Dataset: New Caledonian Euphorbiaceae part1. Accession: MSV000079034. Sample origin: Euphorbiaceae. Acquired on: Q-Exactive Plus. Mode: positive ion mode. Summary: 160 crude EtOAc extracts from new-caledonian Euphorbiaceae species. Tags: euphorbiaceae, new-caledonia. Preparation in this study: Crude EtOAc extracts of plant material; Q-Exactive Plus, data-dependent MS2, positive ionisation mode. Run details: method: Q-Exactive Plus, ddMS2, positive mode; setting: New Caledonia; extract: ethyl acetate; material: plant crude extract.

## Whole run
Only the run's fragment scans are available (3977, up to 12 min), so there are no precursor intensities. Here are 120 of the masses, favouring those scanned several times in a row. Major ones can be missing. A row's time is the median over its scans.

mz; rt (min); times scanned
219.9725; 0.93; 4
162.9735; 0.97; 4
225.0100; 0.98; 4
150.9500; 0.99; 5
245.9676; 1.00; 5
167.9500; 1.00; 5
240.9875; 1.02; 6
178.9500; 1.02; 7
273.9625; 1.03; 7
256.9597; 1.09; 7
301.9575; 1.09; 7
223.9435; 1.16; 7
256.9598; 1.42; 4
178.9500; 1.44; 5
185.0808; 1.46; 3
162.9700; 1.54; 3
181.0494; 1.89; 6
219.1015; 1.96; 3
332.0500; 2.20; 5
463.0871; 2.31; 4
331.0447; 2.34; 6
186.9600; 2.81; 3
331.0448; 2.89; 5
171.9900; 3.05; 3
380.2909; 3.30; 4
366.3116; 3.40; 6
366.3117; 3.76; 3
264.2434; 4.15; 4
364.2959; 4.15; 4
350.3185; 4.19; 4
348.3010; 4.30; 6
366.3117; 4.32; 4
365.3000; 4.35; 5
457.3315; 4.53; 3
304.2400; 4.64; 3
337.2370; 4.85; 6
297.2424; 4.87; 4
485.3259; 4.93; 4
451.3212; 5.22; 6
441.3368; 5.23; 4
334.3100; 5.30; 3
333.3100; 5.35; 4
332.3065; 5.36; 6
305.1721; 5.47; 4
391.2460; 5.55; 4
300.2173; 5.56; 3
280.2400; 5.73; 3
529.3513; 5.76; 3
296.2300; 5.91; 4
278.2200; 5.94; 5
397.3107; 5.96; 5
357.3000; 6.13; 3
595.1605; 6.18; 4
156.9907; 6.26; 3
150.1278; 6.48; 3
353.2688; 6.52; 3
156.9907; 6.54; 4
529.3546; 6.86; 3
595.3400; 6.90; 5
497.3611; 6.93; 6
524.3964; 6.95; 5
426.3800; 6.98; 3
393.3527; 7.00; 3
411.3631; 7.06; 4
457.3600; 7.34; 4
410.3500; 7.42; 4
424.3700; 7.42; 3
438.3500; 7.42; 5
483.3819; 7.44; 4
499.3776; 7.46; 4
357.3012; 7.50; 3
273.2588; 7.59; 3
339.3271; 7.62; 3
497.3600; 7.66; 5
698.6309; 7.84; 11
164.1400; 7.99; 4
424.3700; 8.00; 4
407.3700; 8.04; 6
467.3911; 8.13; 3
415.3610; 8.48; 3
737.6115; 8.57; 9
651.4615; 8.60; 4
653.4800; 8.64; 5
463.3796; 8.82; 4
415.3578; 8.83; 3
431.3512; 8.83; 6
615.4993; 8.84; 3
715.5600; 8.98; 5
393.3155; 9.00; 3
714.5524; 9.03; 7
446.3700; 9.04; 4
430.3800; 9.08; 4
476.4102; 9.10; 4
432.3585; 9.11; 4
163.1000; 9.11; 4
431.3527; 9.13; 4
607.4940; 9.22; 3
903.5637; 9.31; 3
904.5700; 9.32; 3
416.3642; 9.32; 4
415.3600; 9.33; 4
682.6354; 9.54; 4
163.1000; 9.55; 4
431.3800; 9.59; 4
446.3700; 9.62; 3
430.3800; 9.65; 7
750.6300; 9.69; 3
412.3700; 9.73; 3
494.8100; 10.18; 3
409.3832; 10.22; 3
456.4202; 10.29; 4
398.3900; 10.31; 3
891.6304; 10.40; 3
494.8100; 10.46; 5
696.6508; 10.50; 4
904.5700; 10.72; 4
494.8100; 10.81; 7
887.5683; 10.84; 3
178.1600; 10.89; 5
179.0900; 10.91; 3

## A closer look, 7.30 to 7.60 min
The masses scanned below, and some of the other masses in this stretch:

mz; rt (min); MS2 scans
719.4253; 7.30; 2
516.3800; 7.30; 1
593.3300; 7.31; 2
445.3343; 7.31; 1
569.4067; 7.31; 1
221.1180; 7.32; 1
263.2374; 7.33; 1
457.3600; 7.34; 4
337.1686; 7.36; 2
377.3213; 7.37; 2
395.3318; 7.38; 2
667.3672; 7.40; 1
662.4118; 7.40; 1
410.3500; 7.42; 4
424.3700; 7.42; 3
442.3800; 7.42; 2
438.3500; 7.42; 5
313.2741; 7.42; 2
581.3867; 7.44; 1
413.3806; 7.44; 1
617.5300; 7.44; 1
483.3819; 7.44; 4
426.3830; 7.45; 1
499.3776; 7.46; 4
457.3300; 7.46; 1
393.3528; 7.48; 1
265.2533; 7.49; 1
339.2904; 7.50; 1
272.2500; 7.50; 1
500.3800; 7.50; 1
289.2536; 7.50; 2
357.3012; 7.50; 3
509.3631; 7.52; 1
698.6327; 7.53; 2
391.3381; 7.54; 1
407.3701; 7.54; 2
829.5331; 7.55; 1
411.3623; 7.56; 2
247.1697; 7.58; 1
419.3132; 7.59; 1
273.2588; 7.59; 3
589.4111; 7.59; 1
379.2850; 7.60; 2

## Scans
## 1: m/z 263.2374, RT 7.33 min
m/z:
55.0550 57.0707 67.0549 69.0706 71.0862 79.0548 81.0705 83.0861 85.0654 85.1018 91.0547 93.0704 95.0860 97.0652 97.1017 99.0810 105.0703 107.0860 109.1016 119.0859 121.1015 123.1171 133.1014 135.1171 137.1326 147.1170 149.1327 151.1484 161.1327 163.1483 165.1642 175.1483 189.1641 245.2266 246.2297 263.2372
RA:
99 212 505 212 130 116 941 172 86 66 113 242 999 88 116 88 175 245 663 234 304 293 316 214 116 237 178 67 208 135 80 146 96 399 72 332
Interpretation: [M+H]+ of 2,4,6-Tri-tert-butylphenol (C18H30O); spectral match. CC(C)(C)c1cc(C(C)(C)C)c(O)c(C(C)(C)C)c1.
Assigned peaks: 55.0550: C4H7+ | 57.0707: C4H9+ | 67.0549: C5H7+ | 69.0706: C5H9+ | 79.0548: C6H7+ | 81.0705: C6H9+ | 83.0861: C6H11+ | 91.0547: C7H7+ | 93.0704: C7H9+ | 95.0860: C7H11+ | 105.0703: C8H9+ | 107.0860: C8H11+ | 109.1016: C8H13+ | 119.0859: C9H11+ | 149.1327: C11H17+ | 161.1327: C12H17+ | 163.1483: C12H19+ | 175.1483: C13H19+ (loss of C5H12O) | 189.1641: C14H21+ (loss of C4H10O) | 245.2266: C18H29+ (loss of H2O) | 263.2372: C18H31O+ (precursor)

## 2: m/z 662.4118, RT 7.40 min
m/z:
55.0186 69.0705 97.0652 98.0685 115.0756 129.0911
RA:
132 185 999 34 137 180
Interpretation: Fragments with one fitting formula: 129.0911 C7H13O2+, 115.0756 C6H11O2+, 97.0652 C6H9O+, 69.0705 C5H9+, 55.0186 C3H3O+.

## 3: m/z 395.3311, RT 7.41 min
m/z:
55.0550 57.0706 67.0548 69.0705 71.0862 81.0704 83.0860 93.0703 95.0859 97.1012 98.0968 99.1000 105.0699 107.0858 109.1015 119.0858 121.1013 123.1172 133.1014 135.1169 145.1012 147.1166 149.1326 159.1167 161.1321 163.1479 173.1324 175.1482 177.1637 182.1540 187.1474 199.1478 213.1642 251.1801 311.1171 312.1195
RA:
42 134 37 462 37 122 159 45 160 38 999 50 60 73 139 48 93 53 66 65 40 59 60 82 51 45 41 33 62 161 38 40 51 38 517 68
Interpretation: Fragments with one fitting formula: 161.1321 C12H17+, 159.1167 C12H15+, 149.1326 C11H17+, 109.1015 C8H13+, 107.0858 C8H11+, 105.0699 C8H9+, 98.0968 C6H12N+, 95.0859 C7H11+, 83.0860 C6H11+, 81.0704 C6H9+, 69.0705 C5H9+, 57.0706 C4H9+.

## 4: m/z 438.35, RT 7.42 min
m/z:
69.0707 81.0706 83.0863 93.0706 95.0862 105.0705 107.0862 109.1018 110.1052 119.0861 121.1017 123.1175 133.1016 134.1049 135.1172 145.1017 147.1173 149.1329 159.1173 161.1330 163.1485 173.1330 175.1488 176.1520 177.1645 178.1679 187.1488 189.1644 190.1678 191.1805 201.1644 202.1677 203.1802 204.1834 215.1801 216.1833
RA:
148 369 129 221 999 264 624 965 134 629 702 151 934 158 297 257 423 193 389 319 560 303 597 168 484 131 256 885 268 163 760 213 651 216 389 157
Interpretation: Fragments with one fitting formula: 173.1330 C13H17+, 163.1485 C12H19+, 161.1330 C12H17+, 159.1173 C12H15+, 149.1329 C11H17+, 145.1017 C11H13+, 119.0861 C9H11+, 109.1018 C8H13+, 107.0862 C8H11+, 105.0705 C8H9+, 95.0862 C7H11+, 93.0706 C7H9+, 83.0863 C6H11+, 81.0706 C6H9+, 69.0707 C5H9+.

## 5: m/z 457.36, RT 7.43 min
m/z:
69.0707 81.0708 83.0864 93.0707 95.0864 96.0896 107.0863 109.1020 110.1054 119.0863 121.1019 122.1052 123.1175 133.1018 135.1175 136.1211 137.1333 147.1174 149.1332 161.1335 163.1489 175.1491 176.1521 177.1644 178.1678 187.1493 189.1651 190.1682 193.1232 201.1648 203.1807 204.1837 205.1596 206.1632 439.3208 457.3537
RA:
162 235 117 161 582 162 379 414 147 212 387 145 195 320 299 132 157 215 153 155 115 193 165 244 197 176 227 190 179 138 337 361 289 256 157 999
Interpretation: Fragments with one fitting formula: 163.1489 C12H19+, 149.1332 C11H17+, 137.1333 C10H17+, 119.0863 C9H11+, 109.1020 C8H13+, 107.0863 C8H11+, 95.0864 C7H11+, 93.0707 C7H9+, 83.0864 C6H11+.

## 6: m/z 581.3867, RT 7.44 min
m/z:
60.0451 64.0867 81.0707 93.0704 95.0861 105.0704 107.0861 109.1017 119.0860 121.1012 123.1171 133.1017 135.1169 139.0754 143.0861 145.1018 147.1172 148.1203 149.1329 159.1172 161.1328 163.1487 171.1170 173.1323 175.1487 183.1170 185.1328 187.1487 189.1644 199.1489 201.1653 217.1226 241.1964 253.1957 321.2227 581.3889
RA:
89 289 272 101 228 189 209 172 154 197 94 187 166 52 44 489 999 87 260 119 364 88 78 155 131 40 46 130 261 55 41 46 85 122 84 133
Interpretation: Fragments with one fitting formula: 173.1323 C13H17+, 171.1170 C13H15+, 163.1487 C12H19+, 161.1328 C12H17+, 159.1172 C12H15+, 149.1329 C11H17+, 145.1018 C11H13+, 119.0860 C9H11+, 109.1017 C8H13+, 107.0861 C8H11+, 105.0704 C8H9+, 95.0861 C7H11+, 93.0704 C7H9+, 81.0707 C6H9+, 60.0451 C2H6NO+.

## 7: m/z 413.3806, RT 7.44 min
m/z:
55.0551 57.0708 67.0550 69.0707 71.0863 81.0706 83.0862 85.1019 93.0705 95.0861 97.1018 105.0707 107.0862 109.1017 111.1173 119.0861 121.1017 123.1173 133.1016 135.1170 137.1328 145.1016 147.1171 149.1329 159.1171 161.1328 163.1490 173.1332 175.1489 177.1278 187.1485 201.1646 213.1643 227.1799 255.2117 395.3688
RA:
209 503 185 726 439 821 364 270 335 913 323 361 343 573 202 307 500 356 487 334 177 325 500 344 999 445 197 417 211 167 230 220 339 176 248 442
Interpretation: Fragments with one fitting formula: 173.1332 C13H17+, 163.1490 C12H19+, 161.1328 C12H17+, 159.1171 C12H15+, 149.1329 C11H17+, 145.1016 C11H13+, 137.1328 C10H17+, 119.0861 C9H11+, 111.1173 C8H15+, 109.1017 C8H13+, 107.0862 C8H11+, 105.0707 C8H9+, 97.1018 C7H13+, 95.0861 C7H11+, 93.0705 C7H9+, 85.1019 C6H13+, 83.0862 C6H11+, 81.0706 C6H9+, 71.0863 C5H11+, 69.0707 C5H9+, 67.0550 C5H7+.

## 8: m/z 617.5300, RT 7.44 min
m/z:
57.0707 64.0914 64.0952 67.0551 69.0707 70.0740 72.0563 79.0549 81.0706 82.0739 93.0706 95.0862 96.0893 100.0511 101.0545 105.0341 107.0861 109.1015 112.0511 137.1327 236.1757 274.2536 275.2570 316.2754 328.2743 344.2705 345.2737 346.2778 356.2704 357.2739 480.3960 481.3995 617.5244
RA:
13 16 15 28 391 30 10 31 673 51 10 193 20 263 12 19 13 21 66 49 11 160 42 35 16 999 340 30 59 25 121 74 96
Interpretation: Fragments with one fitting formula: 95.0862 C7H11+, 81.0706 C6H9+, 69.0707 C5H9+.

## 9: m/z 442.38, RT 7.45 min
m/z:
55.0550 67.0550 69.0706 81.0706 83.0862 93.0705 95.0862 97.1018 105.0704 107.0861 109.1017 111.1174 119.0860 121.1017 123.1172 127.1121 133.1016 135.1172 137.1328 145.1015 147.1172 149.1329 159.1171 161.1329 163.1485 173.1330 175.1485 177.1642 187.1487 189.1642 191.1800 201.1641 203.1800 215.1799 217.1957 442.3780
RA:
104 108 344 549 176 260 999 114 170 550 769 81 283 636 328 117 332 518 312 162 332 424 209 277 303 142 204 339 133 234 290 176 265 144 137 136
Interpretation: Fragments with one fitting formula: 173.1330 C13H17+, 163.1485 C12H19+, 161.1329 C12H17+, 159.1171 C12H15+, 149.1329 C11H17+, 145.1015 C11H13+, 137.1328 C10H17+, 127.1121 C8H15O+, 119.0860 C9H11+, 111.1174 C8H15+, 109.1017 C8H13+, 107.0861 C8H11+, 105.0704 C8H9+, 97.1018 C7H13+, 95.0862 C7H11+, 93.0705 C7H9+, 83.0862 C6H11+, 81.0706 C6H9+, 69.0706 C5H9+, 67.0550 C5H7+, 55.0550 C4H7+.

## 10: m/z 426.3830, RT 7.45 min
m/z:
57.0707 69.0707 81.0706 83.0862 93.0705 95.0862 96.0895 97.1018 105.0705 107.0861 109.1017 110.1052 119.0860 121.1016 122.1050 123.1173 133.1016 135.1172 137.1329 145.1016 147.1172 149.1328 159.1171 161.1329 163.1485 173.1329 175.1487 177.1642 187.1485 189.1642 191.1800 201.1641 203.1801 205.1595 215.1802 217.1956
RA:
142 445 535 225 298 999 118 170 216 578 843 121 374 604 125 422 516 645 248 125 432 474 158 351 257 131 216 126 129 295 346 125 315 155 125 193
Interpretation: Fragments with one fitting formula: 173.1329 C13H17+, 163.1485 C12H19+, 161.1329 C12H17+, 159.1171 C12H15+, 149.1328 C11H17+, 145.1016 C11H13+, 137.1329 C10H17+, 119.0860 C9H11+, 109.1017 C8H13+, 107.0861 C8H11+, 105.0705 C8H9+, 97.1018 C7H13+, 95.0862 C7H11+, 93.0705 C7H9+, 83.0862 C6H11+, 81.0706 C6H9+, 69.0707 C5H9+.

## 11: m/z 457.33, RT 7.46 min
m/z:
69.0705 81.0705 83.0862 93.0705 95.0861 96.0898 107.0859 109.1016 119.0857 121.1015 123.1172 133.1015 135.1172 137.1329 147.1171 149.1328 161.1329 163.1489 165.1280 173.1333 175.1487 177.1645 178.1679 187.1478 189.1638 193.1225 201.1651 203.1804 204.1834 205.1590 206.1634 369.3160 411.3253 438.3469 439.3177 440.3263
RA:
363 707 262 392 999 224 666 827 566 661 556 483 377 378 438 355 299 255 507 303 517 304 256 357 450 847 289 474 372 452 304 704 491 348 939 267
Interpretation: Fragments with one fitting formula: 173.1333 C13H17+, 165.1280 C11H17O+, 163.1489 C12H19+, 161.1329 C12H17+, 149.1328 C11H17+, 137.1329 C10H17+, 119.0857 C9H11+, 109.1016 C8H13+, 107.0859 C8H11+, 95.0861 C7H11+, 93.0705 C7H9+, 83.0862 C6H11+, 81.0705 C6H9+, 69.0705 C5H9+.

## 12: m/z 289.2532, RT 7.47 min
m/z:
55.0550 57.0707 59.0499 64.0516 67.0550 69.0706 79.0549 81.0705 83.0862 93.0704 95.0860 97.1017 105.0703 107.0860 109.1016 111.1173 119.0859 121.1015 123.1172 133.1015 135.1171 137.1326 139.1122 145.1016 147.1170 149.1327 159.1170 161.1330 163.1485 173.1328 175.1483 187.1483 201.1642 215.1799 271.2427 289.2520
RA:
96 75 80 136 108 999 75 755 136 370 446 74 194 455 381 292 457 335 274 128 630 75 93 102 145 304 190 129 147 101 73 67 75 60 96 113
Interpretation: C20H34O2, seen as [M+H-H2O]+: FA 20:3.
Assigned peaks: 55.0550: C4H7+ | 57.0707: C4H9+ | 67.0550: C5H7+ | 69.0706: C5H9+ | 79.0549: C6H7+ | 81.0705: C6H9+ | 83.0862: C6H11+ | 93.0704: C7H9+ | 95.0860: C7H11+ | 97.1017: C7H13+ | 105.0703: C8H9+ | 107.0860: C8H11+ | 109.1016: C8H13+ | 119.0859: C9H11+ | 137.1326: C10H17+ | 145.1016: C11H13+ | 149.1327: C11H17+ | 159.1170: C12H15+ | 161.1330: C12H17+ | 163.1485: C12H19+ | 173.1328: C13H17+ | 175.1483: C13H19+ | 187.1483: C14H19+ | 201.1642: C15H21+ (loss of C5H12O) | 215.1799: C16H23+ (loss of C4H10O) | 271.2427: C20H31+ (loss of H2O) | 289.2520: C20H33O+ (precursor)

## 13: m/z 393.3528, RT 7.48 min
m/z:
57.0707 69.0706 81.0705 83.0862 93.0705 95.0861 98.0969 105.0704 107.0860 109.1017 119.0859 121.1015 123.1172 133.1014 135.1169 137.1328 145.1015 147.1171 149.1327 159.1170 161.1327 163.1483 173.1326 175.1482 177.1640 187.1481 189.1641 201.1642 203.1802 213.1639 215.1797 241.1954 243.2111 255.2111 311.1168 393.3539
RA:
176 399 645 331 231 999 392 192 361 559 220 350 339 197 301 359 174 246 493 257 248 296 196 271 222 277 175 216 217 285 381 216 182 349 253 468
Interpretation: Fragments with one fitting formula: 173.1326 C13H17+, 163.1483 C12H19+, 161.1327 C12H17+, 159.1170 C12H15+, 149.1327 C11H17+, 145.1015 C11H13+, 137.1328 C10H17+, 119.0859 C9H11+, 109.1017 C8H13+, 107.0860 C8H11+, 105.0704 C8H9+, 98.0969 C6H12N+, 95.0861 C7H11+, 93.0705 C7H9+, 83.0862 C6H11+, 81.0705 C6H9+, 69.0706 C5H9+.

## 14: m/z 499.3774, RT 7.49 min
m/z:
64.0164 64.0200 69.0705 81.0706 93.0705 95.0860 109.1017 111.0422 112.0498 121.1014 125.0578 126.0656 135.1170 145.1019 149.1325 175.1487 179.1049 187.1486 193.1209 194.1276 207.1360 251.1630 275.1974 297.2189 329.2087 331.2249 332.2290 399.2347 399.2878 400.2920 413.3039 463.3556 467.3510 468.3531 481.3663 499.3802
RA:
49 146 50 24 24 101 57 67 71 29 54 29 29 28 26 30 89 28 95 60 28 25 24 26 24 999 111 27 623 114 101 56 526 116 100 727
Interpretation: Fragments with one fitting formula: 109.1017 C8H13+, 95.0860 C7H11+, 69.0705 C5H9+.

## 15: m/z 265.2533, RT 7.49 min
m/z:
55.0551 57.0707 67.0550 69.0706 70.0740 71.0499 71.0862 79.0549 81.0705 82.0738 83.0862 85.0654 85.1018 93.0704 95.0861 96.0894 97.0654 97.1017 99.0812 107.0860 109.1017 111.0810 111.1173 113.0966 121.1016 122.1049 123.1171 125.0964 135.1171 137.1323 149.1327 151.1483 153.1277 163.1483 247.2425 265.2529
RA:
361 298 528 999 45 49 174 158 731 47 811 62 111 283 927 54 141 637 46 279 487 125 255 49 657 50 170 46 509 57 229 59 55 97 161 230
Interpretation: FA 18:1, C18H34O2, [M+H-H2O]+ (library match).
Assigned peaks: 55.0551: C4H7+ | 57.0707: C4H9+ | 67.0550: C5H7+ | 69.0706: C5H9+ | 71.0499: C4H7O+ | 71.0862: C5H11+ | 79.0549: C6H7+ | 81.0705: C6H9+ | 83.0862: C6H11+ | 85.0654: C5H9O+ | 85.1018: C6H13+ | 93.0704: C7H9+ | 95.0861: C7H11+ | 97.0654: C6H9O+ | 97.1017: C7H13+ | 99.0812: C6H11O+ | 107.0860: C8H11+ | 109.1017: C8H13+ | 111.0810: C7H11O+ | 111.1173: C8H15+ | 125.0964: C8H13O+ | 137.1323: C10H17+ | 149.1327: C11H17+ | 151.1483: C11H19+ | 153.1277: C10H17O+ | 163.1483: C12H19+ | 247.2425: C18H31+ (loss of H2O) | 265.2529: C18H33O+ (precursor)

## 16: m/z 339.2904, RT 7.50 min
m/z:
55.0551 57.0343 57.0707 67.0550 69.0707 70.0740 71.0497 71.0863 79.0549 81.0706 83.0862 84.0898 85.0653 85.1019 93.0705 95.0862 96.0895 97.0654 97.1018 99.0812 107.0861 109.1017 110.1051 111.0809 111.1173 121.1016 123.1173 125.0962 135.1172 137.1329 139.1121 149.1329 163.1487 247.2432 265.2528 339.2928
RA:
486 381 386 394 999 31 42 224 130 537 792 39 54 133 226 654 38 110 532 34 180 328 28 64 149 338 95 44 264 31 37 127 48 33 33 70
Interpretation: Lipid MG 18:1 (C21H40O4, [M+H-H2O]+), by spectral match.
Assigned peaks: 55.0551: C4H7+ | 57.0343: C3H5O+ | 57.0707: C4H9+ | 67.0550: C5H7+ | 69.0707: C5H9+ | 71.0497: C4H7O+ | 71.0863: C5H11+ | 79.0549: C6H7+ | 81.0706: C6H9+ | 83.0862: C6H11+ | 85.0653: C5H9O+ | 85.1019: C6H13+ | 93.0705: C7H9+ | 95.0862: C7H11+ | 97.0654: C6H9O+ | 97.1018: C7H13+ | 99.0812: C6H11O+ | 107.0861: C8H11+ | 109.1017: C8H13+ | 111.0809: C7H11O+ | 111.1173: C8H15+ | 125.0962: C8H13O+ | 137.1329: C10H17+ | 139.1121: C9H15O+ | 149.1329: C11H17+ | 163.1487: C12H19+ | 247.2432: C18H31+ (loss of C3H8O3) | 265.2528: C18H33O+ (loss of C3H6O2) | 339.2928: C21H39O3+ (precursor)

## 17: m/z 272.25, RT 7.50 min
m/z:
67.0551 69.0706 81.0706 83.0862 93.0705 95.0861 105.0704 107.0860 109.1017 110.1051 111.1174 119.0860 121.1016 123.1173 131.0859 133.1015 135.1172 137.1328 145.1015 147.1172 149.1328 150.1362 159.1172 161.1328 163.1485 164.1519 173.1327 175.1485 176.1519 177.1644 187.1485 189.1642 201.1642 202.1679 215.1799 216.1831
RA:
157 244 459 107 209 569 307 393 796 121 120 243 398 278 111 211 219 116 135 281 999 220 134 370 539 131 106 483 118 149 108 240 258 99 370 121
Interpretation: Fragments with one fitting formula: 69.0706 C5H9+.

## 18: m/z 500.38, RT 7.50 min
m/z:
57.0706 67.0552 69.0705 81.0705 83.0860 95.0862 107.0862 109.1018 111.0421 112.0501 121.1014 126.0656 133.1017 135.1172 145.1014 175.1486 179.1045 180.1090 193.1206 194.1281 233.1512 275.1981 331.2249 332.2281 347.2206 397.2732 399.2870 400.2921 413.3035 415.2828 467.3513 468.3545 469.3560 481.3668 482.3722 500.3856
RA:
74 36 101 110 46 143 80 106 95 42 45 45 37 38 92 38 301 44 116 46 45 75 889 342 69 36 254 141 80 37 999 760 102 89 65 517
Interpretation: Tentative composition C30H52NaO4+. What was isolated is the M+1 isotope of that ion. Estimated probability 0.74.

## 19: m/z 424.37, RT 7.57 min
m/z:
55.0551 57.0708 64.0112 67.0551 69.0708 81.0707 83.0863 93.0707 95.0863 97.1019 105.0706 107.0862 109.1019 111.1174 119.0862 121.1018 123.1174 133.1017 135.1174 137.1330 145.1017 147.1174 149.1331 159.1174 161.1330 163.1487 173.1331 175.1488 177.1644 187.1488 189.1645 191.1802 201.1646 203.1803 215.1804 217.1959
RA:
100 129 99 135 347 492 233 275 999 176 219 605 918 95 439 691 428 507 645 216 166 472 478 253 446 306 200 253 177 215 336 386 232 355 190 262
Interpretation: Fragments with one fitting formula: 173.1331 C13H17+, 163.1487 C12H19+, 161.1330 C12H17+, 159.1174 C12H15+, 149.1331 C11H17+, 145.1017 C11H13+, 137.1330 C10H17+, 119.0862 C9H11+, 111.1174 C8H15+, 109.1019 C8H13+, 107.0862 C8H11+, 105.0706 C8H9+, 97.1019 C7H13+, 95.0863 C7H11+, 93.0707 C7H9+, 83.0863 C6H11+, 81.0707 C6H9+.

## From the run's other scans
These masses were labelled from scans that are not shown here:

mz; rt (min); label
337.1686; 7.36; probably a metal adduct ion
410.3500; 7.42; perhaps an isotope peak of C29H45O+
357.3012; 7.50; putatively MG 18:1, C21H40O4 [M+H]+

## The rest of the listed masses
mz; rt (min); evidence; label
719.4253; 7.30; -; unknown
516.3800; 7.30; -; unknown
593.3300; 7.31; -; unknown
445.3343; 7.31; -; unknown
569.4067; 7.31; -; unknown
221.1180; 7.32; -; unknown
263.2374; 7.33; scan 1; putatively 2,4,6-Tri-tert-butylphenol, C18H30O [M+H]+, usually a lab contaminant
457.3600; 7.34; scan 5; unknown
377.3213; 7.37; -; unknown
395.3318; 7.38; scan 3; unknown
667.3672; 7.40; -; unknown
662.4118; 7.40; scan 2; unknown
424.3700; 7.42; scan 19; unknown
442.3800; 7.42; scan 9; unknown
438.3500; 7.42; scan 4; unknown
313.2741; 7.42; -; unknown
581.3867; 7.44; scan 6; unknown
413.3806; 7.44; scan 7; unknown
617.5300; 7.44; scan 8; unknown
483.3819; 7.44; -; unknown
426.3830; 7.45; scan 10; unknown
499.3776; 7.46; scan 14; unknown
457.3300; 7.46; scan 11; unknown
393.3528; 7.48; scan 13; unknown
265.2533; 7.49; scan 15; putatively FA 18:1, C18H34O2 [M+H-H2O]+
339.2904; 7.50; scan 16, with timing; probably [M+H-H2O]+ of the molecule that gives 357.3012 (putatively MG 18:1)
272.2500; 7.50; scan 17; unknown
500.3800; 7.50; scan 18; perhaps an isotope peak of C30H52NaO4+
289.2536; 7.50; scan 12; putatively FA 20:3, C20H34O2 [M+H-H2O]+
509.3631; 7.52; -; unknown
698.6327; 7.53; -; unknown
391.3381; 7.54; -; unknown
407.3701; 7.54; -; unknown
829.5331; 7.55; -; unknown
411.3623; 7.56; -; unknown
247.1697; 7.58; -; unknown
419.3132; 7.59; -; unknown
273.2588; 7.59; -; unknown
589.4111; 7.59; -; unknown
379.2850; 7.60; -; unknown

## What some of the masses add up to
- At 7.50 min, 2 masses probably come from one molecule, putatively MG 18:1 (C21H40O4): 357.3012 [M+H]+ and 339.2904 [M+H-H2O]+.